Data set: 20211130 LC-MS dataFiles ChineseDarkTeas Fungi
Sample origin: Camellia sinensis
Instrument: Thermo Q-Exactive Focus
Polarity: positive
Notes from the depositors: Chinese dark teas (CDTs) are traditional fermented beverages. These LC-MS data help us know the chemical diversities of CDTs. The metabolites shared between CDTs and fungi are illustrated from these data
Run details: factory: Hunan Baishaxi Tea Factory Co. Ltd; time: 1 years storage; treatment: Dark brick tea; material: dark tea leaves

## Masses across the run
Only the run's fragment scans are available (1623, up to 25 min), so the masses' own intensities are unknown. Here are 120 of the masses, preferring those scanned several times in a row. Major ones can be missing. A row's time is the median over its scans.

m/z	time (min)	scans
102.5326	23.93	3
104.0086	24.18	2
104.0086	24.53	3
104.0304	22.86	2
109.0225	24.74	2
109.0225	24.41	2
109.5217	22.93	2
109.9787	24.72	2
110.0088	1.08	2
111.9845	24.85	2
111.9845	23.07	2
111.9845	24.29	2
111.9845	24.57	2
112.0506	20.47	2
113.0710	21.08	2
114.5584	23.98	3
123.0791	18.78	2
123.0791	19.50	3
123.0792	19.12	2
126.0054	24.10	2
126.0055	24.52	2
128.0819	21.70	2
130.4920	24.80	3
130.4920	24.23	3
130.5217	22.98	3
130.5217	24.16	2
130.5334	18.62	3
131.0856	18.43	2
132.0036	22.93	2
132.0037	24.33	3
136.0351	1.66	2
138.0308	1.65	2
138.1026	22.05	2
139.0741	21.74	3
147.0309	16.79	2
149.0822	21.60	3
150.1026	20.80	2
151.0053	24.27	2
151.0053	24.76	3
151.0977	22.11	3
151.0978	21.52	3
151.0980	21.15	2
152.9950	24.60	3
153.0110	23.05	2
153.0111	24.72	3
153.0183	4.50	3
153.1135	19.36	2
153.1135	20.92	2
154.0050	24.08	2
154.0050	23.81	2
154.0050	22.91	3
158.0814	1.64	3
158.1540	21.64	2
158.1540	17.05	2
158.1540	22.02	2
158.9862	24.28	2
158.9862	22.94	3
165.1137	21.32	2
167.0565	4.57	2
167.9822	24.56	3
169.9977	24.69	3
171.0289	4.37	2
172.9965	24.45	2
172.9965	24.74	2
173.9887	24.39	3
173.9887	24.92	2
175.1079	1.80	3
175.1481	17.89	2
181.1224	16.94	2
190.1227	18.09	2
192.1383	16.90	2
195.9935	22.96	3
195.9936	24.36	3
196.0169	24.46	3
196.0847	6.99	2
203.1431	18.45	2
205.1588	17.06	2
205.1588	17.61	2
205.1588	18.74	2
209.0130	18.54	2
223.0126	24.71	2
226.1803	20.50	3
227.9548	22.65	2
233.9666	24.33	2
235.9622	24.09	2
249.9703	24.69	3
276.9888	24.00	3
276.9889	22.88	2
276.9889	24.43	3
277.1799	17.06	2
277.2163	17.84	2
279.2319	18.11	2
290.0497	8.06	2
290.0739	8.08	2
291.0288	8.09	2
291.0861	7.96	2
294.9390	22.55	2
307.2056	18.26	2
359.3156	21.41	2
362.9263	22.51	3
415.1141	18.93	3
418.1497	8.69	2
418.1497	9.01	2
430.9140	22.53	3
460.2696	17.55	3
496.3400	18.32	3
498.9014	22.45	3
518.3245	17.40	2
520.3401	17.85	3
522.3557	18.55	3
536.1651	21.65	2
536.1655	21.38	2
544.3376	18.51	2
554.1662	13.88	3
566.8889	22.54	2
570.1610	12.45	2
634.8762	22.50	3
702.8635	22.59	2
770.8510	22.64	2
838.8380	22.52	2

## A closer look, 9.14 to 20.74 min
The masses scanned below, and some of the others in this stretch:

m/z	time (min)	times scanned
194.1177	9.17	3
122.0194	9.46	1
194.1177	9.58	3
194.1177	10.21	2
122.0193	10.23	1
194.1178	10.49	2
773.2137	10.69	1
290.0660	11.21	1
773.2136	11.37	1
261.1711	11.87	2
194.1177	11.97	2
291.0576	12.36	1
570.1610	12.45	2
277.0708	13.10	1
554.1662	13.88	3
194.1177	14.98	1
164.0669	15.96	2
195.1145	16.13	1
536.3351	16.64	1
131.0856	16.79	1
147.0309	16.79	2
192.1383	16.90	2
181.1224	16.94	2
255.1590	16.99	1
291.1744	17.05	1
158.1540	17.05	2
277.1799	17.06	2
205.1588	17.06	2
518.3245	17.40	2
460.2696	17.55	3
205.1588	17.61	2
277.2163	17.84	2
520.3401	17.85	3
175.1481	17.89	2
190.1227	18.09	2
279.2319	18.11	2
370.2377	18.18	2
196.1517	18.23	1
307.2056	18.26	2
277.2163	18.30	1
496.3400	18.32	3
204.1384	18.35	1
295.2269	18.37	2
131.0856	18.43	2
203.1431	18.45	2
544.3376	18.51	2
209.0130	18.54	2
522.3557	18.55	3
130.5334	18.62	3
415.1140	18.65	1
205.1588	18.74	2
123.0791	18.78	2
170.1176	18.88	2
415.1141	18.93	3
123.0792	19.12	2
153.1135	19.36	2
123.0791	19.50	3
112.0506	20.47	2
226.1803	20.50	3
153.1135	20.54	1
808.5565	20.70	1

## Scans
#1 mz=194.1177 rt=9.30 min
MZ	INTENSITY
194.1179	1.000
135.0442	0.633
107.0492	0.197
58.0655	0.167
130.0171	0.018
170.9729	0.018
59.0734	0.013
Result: C11H16NO2+; most likely C11H16NO2 as [M]+. No structure assigned.
Fragment ions:
58.0655 = C3H8N+ (loss of C8H8O2)
107.0492 = C7H7O+ (loss of C4H9NO)
135.0442 = C8H7O2+ (loss of C3H9N)
194.1179 = precursor
Candidates for C11H16NO2 [M]+, with the chance of each:
(4-carboxyphenyl)methyl-trimethylazanium, C[N+](C)(C)Cc1ccc(C(=O)O)cc1: 0.52
(3-carboxyphenyl)methyl-trimethylazanium, C[N+](C)(C)Cc1cccc(C(=O)O)c1: 0.06
none of these: 0.42

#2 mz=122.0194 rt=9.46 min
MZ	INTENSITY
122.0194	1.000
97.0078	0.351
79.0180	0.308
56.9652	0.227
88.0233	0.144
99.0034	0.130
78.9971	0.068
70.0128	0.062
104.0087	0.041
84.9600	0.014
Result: Losses from the precursor: H2O to 104.0087. No confident formula. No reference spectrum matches.

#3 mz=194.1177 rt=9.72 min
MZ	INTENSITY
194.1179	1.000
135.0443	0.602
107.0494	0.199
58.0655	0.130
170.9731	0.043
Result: C11H16NO2+; most likely C11H16NO2 as [M]+. No structure assigned.
Fragment ions:
58.0655 = C3H8N+ (loss of C8H8O2)
107.0494 = C7H7O+ (loss of C4H9NO)
135.0443 = C8H7O2+ (loss of C3H9N)
194.1179 = precursor
Candidates for C11H16NO2 [M]+, with the chance of each:
(4-carboxyphenyl)methyl-trimethylazanium, C[N+](C)(C)Cc1ccc(C(=O)O)cc1: 0.52
(3-carboxyphenyl)methyl-trimethylazanium, C[N+](C)(C)Cc1cccc(C(=O)O)c1: 0.06
none of these: 0.42

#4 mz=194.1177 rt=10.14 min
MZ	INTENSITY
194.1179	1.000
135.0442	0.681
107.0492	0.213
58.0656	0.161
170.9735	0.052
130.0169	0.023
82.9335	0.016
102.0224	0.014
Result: C11H16NO2+; most likely C11H16NO2 as [M]+. No structure assigned.
Fragment ions:
58.0656 = C3H8N+ (loss of C8H8O2)
107.0492 = C7H7O+ (loss of C4H9NO)
135.0442 = C8H7O2+ (loss of C3H9N)
194.1179 = precursor
Candidates for C11H16NO2 [M]+, with the chance of each:
(4-carboxyphenyl)methyl-trimethylazanium, C[N+](C)(C)Cc1ccc(C(=O)O)cc1: 0.52
(3-carboxyphenyl)methyl-trimethylazanium, C[N+](C)(C)Cc1cccc(C(=O)O)c1: 0.06
none of these: 0.42

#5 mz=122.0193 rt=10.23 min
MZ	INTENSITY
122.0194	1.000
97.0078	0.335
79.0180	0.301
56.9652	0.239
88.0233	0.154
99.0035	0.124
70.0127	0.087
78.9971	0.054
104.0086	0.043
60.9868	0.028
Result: Losses from the precursor: H2O to 104.0086. No confident formula. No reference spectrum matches.

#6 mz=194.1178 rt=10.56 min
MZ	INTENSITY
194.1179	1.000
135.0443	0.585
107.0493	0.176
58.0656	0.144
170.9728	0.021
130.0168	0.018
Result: C11H16NO2+; most likely C11H16NO2 as [M]+. No structure assigned.
Fragment ions:
58.0656 = C3H8N+ (loss of C8H8O2)
107.0493 = C7H7O+ (loss of C4H9NO)
135.0443 = C8H7O2+ (loss of C3H9N)
194.1179 = precursor
Candidates for C11H16NO2 [M]+, with the chance of each:
(4-carboxyphenyl)methyl-trimethylazanium, C[N+](C)(C)Cc1ccc(C(=O)O)cc1: 0.52
(3-carboxyphenyl)methyl-trimethylazanium, C[N+](C)(C)Cc1cccc(C(=O)O)c1: 0.06
none of these: 0.42

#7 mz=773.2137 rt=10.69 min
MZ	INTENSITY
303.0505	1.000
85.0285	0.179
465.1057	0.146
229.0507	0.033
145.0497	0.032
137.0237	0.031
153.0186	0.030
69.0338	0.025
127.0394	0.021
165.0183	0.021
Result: C33H41O21+; most likely C33H40O21 as [M+H]+. No structure assigned.
Fragment ions:
85.0285 = C4H5O2+
303.0505 = C15H11O7+
Candidates for C33H40O21 [M+H]+, with the chance of each:
CC1OC(OC2C(Oc3c(-c4ccc(O)c(O)c4)oc4cc(OC5OC(CO)C(O)C(O)C5O)cc(O)c4c3=O)OC(CO)C(O)C2O)C(O)C(O)C1O: 0.08
CC1OC(OCC2OC(Oc3c(-c4ccc(O)cc4)oc4cc(O)c(OC5OC(CO)C(O)C(O)C5O)c(O)c4c3=O)C(O)C(O)C2O)C(O)C(O)C1O: 0.04
CC1OC(OCC2OC(Oc3cc(O)c4c(=O)c(OC5OC(CO)C(O)C(O)C5O)c(-c5ccc(O)c(O)c5)oc4c3)C(O)C(O)C2O)C(O)C(O)C1O: 0.03
none of these: 0.85

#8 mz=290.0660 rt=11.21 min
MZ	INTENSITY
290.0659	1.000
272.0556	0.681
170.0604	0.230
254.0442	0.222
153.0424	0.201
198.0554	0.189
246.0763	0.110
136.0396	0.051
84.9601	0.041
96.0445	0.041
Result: Tentatively 5-(3-carboxy-4-hydroxyanilino)-2-hydroxybenzoic acid, O=C(O)c1cc(Nc2ccc(O)c(C(=O)O)c2)ccc1O (C14H11NO6, [M+H]+).
Fragment ions:
96.0445 = C5H6NO+ (loss of C9H6O5)
136.0396 = C7H6NO2+ (loss of C7H6O4)
153.0424 = C7H7NO3+•
170.0604 = C11H8NO+ (loss of C3H4O5)
198.0554 = C12H8NO2+ (loss of C2H4O4)
246.0763 = C13H12NO4+ (loss of CO2)
254.0442 = C14H8NO4+ (loss of 2 H2O)
272.0556 = C14H10NO5+ (loss of H2O)
290.0659 = precursor
Candidates for C14H11NO6 [M+H]+, with the chance of each:
5-(3-carboxy-4-hydroxyanilino)-2-hydroxybenzoic acid, O=C(O)c1cc(Nc2ccc(O)c(C(=O)O)c2)ccc1O: 0.52
3-(5-carboxy-2-hydroxyanilino)-4-hydroxybenzoic acid, O=C(O)c1ccc(O)c(Nc2cc(C(=O)O)ccc2O)c1: 0.11
O=C(O)c1cccc(O)c1Nc1c(O)cccc1C(=O)O (in silico): 0.03
none of these: 0.34

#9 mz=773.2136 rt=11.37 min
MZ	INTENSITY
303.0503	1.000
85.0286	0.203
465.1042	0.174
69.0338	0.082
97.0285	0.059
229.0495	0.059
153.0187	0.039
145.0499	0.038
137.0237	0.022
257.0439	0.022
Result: C33H41O21+; most likely C33H40O21 as [M+H]+. No structure assigned.
Fragment ions:
69.0338 = C4H5O+
85.0286 = C4H5O2+
97.0285 = C5H5O2+
229.0495 = C13H9O4+
303.0503 = C15H11O7+
465.1042 = C21H21O12+
Candidates for C33H40O21 [M+H]+, with the chance of each:
CC1OC(OC2C(Oc3c(-c4ccc(O)c(O)c4)oc4cc(OC5OC(CO)C(O)C(O)C5O)cc(O)c4c3=O)OC(CO)C(O)C2O)C(O)C(O)C1O: 0.08
CC1OC(OCC2OC(Oc3c(-c4ccc(O)cc4)oc4cc(O)c(OC5OC(CO)C(O)C(O)C5O)c(O)c4c3=O)C(O)C(O)C2O)C(O)C(O)C1O: 0.04
CC1OC(OCC2OC(Oc3cc(O)c4c(=O)c(OC5OC(CO)C(O)C(O)C5O)c(-c5ccc(O)c(O)c5)oc4c3)C(O)C(O)C2O)C(O)C(O)C1O: 0.03
none of these: 0.85

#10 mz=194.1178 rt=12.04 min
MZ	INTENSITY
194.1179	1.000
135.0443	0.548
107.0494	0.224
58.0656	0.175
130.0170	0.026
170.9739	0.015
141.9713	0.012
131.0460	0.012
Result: C11H16NO2+; most likely C11H16NO2 as [M]+. No structure assigned.
Fragment ions:
58.0656 = C3H8N+ (loss of C8H8O2)
107.0494 = C7H7O+ (loss of C4H9NO)
135.0443 = C8H7O2+ (loss of C3H9N)
194.1179 = precursor
Candidates for C11H16NO2 [M]+, with the chance of each:
(4-carboxyphenyl)methyl-trimethylazanium, C[N+](C)(C)Cc1ccc(C(=O)O)cc1: 0.52
(3-carboxyphenyl)methyl-trimethylazanium, C[N+](C)(C)Cc1cccc(C(=O)O)c1: 0.06
none of these: 0.42

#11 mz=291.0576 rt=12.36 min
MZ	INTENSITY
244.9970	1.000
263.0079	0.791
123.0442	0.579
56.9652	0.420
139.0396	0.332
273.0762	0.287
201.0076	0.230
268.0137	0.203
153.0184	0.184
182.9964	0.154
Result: Low-mass fragments fit 139.0396 C7H7O3+, 123.0442 C7H7O2+. No confident formula. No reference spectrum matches.

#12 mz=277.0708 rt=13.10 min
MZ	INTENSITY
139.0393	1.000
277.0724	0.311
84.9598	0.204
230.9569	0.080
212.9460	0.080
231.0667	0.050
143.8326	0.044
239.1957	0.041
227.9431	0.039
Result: Possibly a dimer of the ion at 139.0393. Low-mass fragments fit 139.0393 C7H7O3+. Candidate ion formulas, none certain: C14H13O6+, score 0.67. If right, neutral C14H12O6, [M+H]+. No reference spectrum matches.

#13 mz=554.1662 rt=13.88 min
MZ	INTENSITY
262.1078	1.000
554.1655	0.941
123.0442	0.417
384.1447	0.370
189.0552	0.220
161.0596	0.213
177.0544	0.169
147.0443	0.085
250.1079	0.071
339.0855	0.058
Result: Tentatively Purines I-IV gallate, CCN1C(=O)CCC1c1c(O)cc(O)c2c1OC(c1ccc(O)c(O)c1)C(OC(=O)c1cc(O)c(O)c(O)c1)C2 (C28H27NO11, [M+H]+). Class: Flavonoids.
Fragment ions:
123.0442 = C7H7O2+
147.0443 = C9H7O2+
161.0596 = C10H9O2+
177.0544 = C10H9O3+
189.0552 = C11H9O3+
250.1079 = C13H16NO4+
262.1078 = C14H16NO4+
384.1447 = C21H22NO6+ (loss of C7H6O5)
554.1655 = precursor
Candidates for C28H27NO11 [M+H]+, with the chance of each:
Purines I-IV gallate, CCN1C(=O)CCC1c1c(O)cc(O)c2c1OC(c1ccc(O)c(O)c1)C(OC(=O)c1cc(O)c(O)c(O)c1)C2: 0.60
none of these: 0.40

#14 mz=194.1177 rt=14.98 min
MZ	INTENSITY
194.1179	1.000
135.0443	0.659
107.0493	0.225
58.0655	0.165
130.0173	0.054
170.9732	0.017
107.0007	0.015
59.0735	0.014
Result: C11H16NO2+; most likely C11H16NO2 as [M]+. No structure assigned.
Fragment ions:
58.0655 = C3H8N+ (loss of C8H8O2)
107.0493 = C7H7O+ (loss of C4H9NO)
135.0443 = C8H7O2+ (loss of C3H9N)
194.1179 = precursor
Candidates for C11H16NO2 [M]+, with the chance of each:
(4-carboxyphenyl)methyl-trimethylazanium, C[N+](C)(C)Cc1ccc(C(=O)O)cc1: 0.52
(3-carboxyphenyl)methyl-trimethylazanium, C[N+](C)(C)Cc1cccc(C(=O)O)c1: 0.06
none of these: 0.42

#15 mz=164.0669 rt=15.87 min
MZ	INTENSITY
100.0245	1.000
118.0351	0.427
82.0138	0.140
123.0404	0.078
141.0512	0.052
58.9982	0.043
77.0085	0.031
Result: Reads as magnesium adduct ion (MgC6H10N3O+).

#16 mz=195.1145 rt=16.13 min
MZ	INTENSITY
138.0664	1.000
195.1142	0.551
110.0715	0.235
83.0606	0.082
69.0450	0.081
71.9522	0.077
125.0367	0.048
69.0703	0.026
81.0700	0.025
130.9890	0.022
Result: Ion formula probably C8H20O3P+. The call may need more than this one scan.

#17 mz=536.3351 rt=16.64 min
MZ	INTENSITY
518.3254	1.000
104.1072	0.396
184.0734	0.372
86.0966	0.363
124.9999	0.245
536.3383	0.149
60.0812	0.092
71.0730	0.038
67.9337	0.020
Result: A weak lead: LPC 18:2;O, C26H50NO8P, [M+H]+.
Fragment ions:
60.0812 = C3H10N+
86.0966 = C5H12N+
104.1072 = C5H14NO+
124.9999 = C2H6O4P+
184.0734 = C5H15NO4P+
518.3254 = C26H49NO7P+ (loss of H2O)
536.3383 = precursor

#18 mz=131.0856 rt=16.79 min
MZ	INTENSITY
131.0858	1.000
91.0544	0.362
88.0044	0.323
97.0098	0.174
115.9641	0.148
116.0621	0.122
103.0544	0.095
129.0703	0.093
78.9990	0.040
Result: Ion formula probably C10H11+.

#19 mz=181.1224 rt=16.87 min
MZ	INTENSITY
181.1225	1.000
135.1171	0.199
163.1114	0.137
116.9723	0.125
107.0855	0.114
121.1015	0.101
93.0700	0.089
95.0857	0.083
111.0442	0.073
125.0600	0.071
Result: C11H17O2+; most likely C11H16O2 as [M+H]+. No structure assigned.
Fragment ions:
93.0700 = C7H9+ (loss of C4H8O2)
95.0857 = C7H11+ (loss of C4H6O2)
107.0855 = C8H11+ (loss of C3H6O2)
111.0442 = C6H7O2+ (loss of C5H10)
121.1015 = C9H13+ (loss of C2H4O2)
125.0600 = C7H9O2+ (loss of C4H8)
135.1171 = C10H15+ (loss of CH2O2)
163.1114 = C11H15O+ (loss of H2O)
181.1225 = precursor

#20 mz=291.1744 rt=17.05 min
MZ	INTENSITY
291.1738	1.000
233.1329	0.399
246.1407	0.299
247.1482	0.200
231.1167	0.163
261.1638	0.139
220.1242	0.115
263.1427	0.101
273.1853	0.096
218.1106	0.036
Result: Ion formula probably C21H23O+.
Fragment ions:
220.1242 = C17H16+•
231.1167 = C18H15+ (loss of C3H8O)
233.1329 = C18H17+ (loss of C3H6O)
246.1407 = C19H18+•
247.1482 = C19H19+ (loss of C2H4O)
261.1638 = C20H21+ (loss of CH2O)
263.1427 = C19H19O+ (loss of C2H4)
291.1738 = precursor

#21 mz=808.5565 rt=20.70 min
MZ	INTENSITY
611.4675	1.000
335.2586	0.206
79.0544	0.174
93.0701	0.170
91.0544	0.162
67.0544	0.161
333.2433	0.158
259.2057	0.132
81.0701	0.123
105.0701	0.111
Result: Low-mass fragments fit 105.0701 C8H9+, 93.0701 C7H9+, 91.0544 C7H7+, 81.0701 C6H9+, 79.0544 C6H7+, 67.0544 C5H7+. Often a marker: 91.0544 (benzyl or tropylium); isomers are possible. No confident formula. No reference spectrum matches.

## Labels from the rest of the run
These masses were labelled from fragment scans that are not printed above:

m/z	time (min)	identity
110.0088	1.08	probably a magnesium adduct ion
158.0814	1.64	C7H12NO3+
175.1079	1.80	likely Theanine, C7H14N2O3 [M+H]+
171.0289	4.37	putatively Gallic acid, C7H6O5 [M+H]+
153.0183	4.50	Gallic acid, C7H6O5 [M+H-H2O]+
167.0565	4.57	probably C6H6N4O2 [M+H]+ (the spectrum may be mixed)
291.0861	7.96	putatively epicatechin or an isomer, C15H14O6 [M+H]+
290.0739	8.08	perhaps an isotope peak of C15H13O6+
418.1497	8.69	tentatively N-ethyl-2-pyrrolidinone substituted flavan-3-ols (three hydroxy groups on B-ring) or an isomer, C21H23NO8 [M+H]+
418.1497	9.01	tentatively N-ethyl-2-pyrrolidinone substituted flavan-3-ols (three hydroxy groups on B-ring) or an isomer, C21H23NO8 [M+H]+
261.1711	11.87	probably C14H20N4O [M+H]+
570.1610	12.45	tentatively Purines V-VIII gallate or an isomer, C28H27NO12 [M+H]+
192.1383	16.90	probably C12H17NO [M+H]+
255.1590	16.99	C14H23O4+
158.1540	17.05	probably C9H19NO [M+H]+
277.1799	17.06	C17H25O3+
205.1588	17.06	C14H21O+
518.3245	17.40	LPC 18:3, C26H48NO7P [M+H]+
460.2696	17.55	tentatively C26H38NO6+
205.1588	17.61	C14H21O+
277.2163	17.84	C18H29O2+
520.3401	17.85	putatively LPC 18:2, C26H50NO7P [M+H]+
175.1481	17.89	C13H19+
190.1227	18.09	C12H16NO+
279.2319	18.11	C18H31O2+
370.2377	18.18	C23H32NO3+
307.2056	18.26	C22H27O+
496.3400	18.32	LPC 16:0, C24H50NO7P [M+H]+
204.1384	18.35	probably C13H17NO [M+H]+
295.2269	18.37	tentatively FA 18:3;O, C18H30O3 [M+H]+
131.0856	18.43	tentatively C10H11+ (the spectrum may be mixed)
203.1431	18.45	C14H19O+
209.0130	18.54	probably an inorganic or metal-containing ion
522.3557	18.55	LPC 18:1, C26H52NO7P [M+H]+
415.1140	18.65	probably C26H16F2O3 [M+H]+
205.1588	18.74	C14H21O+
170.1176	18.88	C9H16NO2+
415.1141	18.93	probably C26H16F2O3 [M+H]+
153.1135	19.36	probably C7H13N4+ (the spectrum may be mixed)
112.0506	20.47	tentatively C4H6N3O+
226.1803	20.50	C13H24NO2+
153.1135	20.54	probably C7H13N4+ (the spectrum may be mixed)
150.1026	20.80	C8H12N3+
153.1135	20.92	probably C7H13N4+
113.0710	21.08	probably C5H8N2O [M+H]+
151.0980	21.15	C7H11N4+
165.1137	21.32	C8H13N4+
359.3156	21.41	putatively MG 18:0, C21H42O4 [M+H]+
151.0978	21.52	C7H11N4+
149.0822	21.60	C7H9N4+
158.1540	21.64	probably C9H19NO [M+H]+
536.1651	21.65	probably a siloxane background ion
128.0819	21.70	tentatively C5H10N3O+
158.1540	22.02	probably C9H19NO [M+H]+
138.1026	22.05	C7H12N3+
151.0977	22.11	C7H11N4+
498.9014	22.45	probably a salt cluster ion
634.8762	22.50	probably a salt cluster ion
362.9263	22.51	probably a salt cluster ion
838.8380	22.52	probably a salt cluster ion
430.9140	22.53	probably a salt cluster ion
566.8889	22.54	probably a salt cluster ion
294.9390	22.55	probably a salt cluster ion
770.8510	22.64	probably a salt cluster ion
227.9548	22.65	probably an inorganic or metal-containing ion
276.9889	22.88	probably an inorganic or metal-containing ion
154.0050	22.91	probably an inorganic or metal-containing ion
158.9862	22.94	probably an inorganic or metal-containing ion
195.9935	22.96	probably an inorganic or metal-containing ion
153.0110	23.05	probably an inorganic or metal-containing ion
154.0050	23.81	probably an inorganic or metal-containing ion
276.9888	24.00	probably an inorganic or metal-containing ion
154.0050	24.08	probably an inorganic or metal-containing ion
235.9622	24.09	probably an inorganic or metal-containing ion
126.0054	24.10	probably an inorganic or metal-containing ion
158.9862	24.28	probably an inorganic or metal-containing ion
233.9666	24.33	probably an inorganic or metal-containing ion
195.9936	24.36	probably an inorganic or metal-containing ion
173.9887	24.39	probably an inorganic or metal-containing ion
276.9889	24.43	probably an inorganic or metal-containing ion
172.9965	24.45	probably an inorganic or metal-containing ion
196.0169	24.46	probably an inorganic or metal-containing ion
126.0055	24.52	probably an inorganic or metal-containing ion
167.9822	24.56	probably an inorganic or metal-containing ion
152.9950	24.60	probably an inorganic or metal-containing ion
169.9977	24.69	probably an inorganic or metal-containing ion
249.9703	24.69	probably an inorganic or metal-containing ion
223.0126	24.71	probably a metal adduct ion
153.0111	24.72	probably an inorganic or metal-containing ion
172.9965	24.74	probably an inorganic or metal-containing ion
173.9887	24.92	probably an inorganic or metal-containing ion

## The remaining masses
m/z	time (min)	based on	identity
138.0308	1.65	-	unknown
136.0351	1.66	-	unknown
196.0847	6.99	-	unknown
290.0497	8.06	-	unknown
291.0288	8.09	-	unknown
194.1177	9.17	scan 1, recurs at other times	probably C11H16NO2 [M]+ (perhaps background, or a peak's tail)
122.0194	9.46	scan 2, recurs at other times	unknown (perhaps background, or a peak's tail)
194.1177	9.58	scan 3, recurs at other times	probably C11H16NO2 [M]+ (perhaps background, or a peak's tail)
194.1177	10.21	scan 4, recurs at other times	probably C11H16NO2 [M]+ (perhaps background, or a peak's tail)
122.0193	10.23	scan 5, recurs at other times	unknown (perhaps background, or a peak's tail)
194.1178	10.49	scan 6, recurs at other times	probably C11H16NO2 [M]+ (perhaps background, or a peak's tail)
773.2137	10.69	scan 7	probably C33H40O21 [M+H]+
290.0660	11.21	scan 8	tentatively 5-(3-carboxy-4-hydroxyanilino)-2-hydroxybenzoic acid, C14H11NO6 [M+H]+
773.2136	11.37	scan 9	probably C33H40O21 [M+H]+
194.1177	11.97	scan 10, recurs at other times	probably C11H16NO2 [M]+ (perhaps background, or a peak's tail)
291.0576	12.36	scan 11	unknown
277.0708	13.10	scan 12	unknown
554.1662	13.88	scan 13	tentatively Purines I-IV gallate, C28H27NO11 [M+H]+
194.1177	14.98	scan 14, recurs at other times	probably C11H16NO2 [M]+ (perhaps background, or a peak's tail)
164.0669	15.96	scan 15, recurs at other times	probably a magnesium adduct ion (perhaps background, or a peak's tail)
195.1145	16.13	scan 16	tentatively C8H20O3P+
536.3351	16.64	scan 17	tentatively LPC 18:2;O, C26H50NO8P [M+H]+
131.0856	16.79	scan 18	tentatively C10H11+
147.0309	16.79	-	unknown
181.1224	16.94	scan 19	probably C11H16O2 [M+H]+
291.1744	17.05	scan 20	tentatively C21H23O+
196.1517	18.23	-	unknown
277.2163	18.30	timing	probably [M+H-H2O]+ of the molecule that gives 295.2269 (tentatively FA 18:3;O)
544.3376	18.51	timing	probably [M+Na]+ of the molecule that gives 522.3557 (LPC 18:1)
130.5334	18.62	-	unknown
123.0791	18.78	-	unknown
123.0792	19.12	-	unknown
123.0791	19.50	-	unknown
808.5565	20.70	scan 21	unknown
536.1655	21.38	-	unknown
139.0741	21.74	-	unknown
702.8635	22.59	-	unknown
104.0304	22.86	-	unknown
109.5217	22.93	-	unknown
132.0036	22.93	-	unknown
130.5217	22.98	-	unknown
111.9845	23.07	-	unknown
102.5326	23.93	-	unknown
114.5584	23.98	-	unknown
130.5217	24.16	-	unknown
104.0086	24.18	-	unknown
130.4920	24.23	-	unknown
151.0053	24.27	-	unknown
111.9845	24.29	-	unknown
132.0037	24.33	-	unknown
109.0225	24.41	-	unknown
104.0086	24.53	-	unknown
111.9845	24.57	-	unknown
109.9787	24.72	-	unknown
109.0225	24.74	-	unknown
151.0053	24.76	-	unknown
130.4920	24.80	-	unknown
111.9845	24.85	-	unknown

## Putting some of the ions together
- At 18.37 min, 2 masses probably come from one molecule, tentatively FA 18:3;O (C18H30O3): 295.2269 [M+H]+ and 277.2163 [M+H-H2O]+.
- At 18.55 min, 2 masses probably come from one molecule, LPC 18:1 (C26H52NO7P): 522.3557 [M+H]+ and 544.3376 [M+Na]+.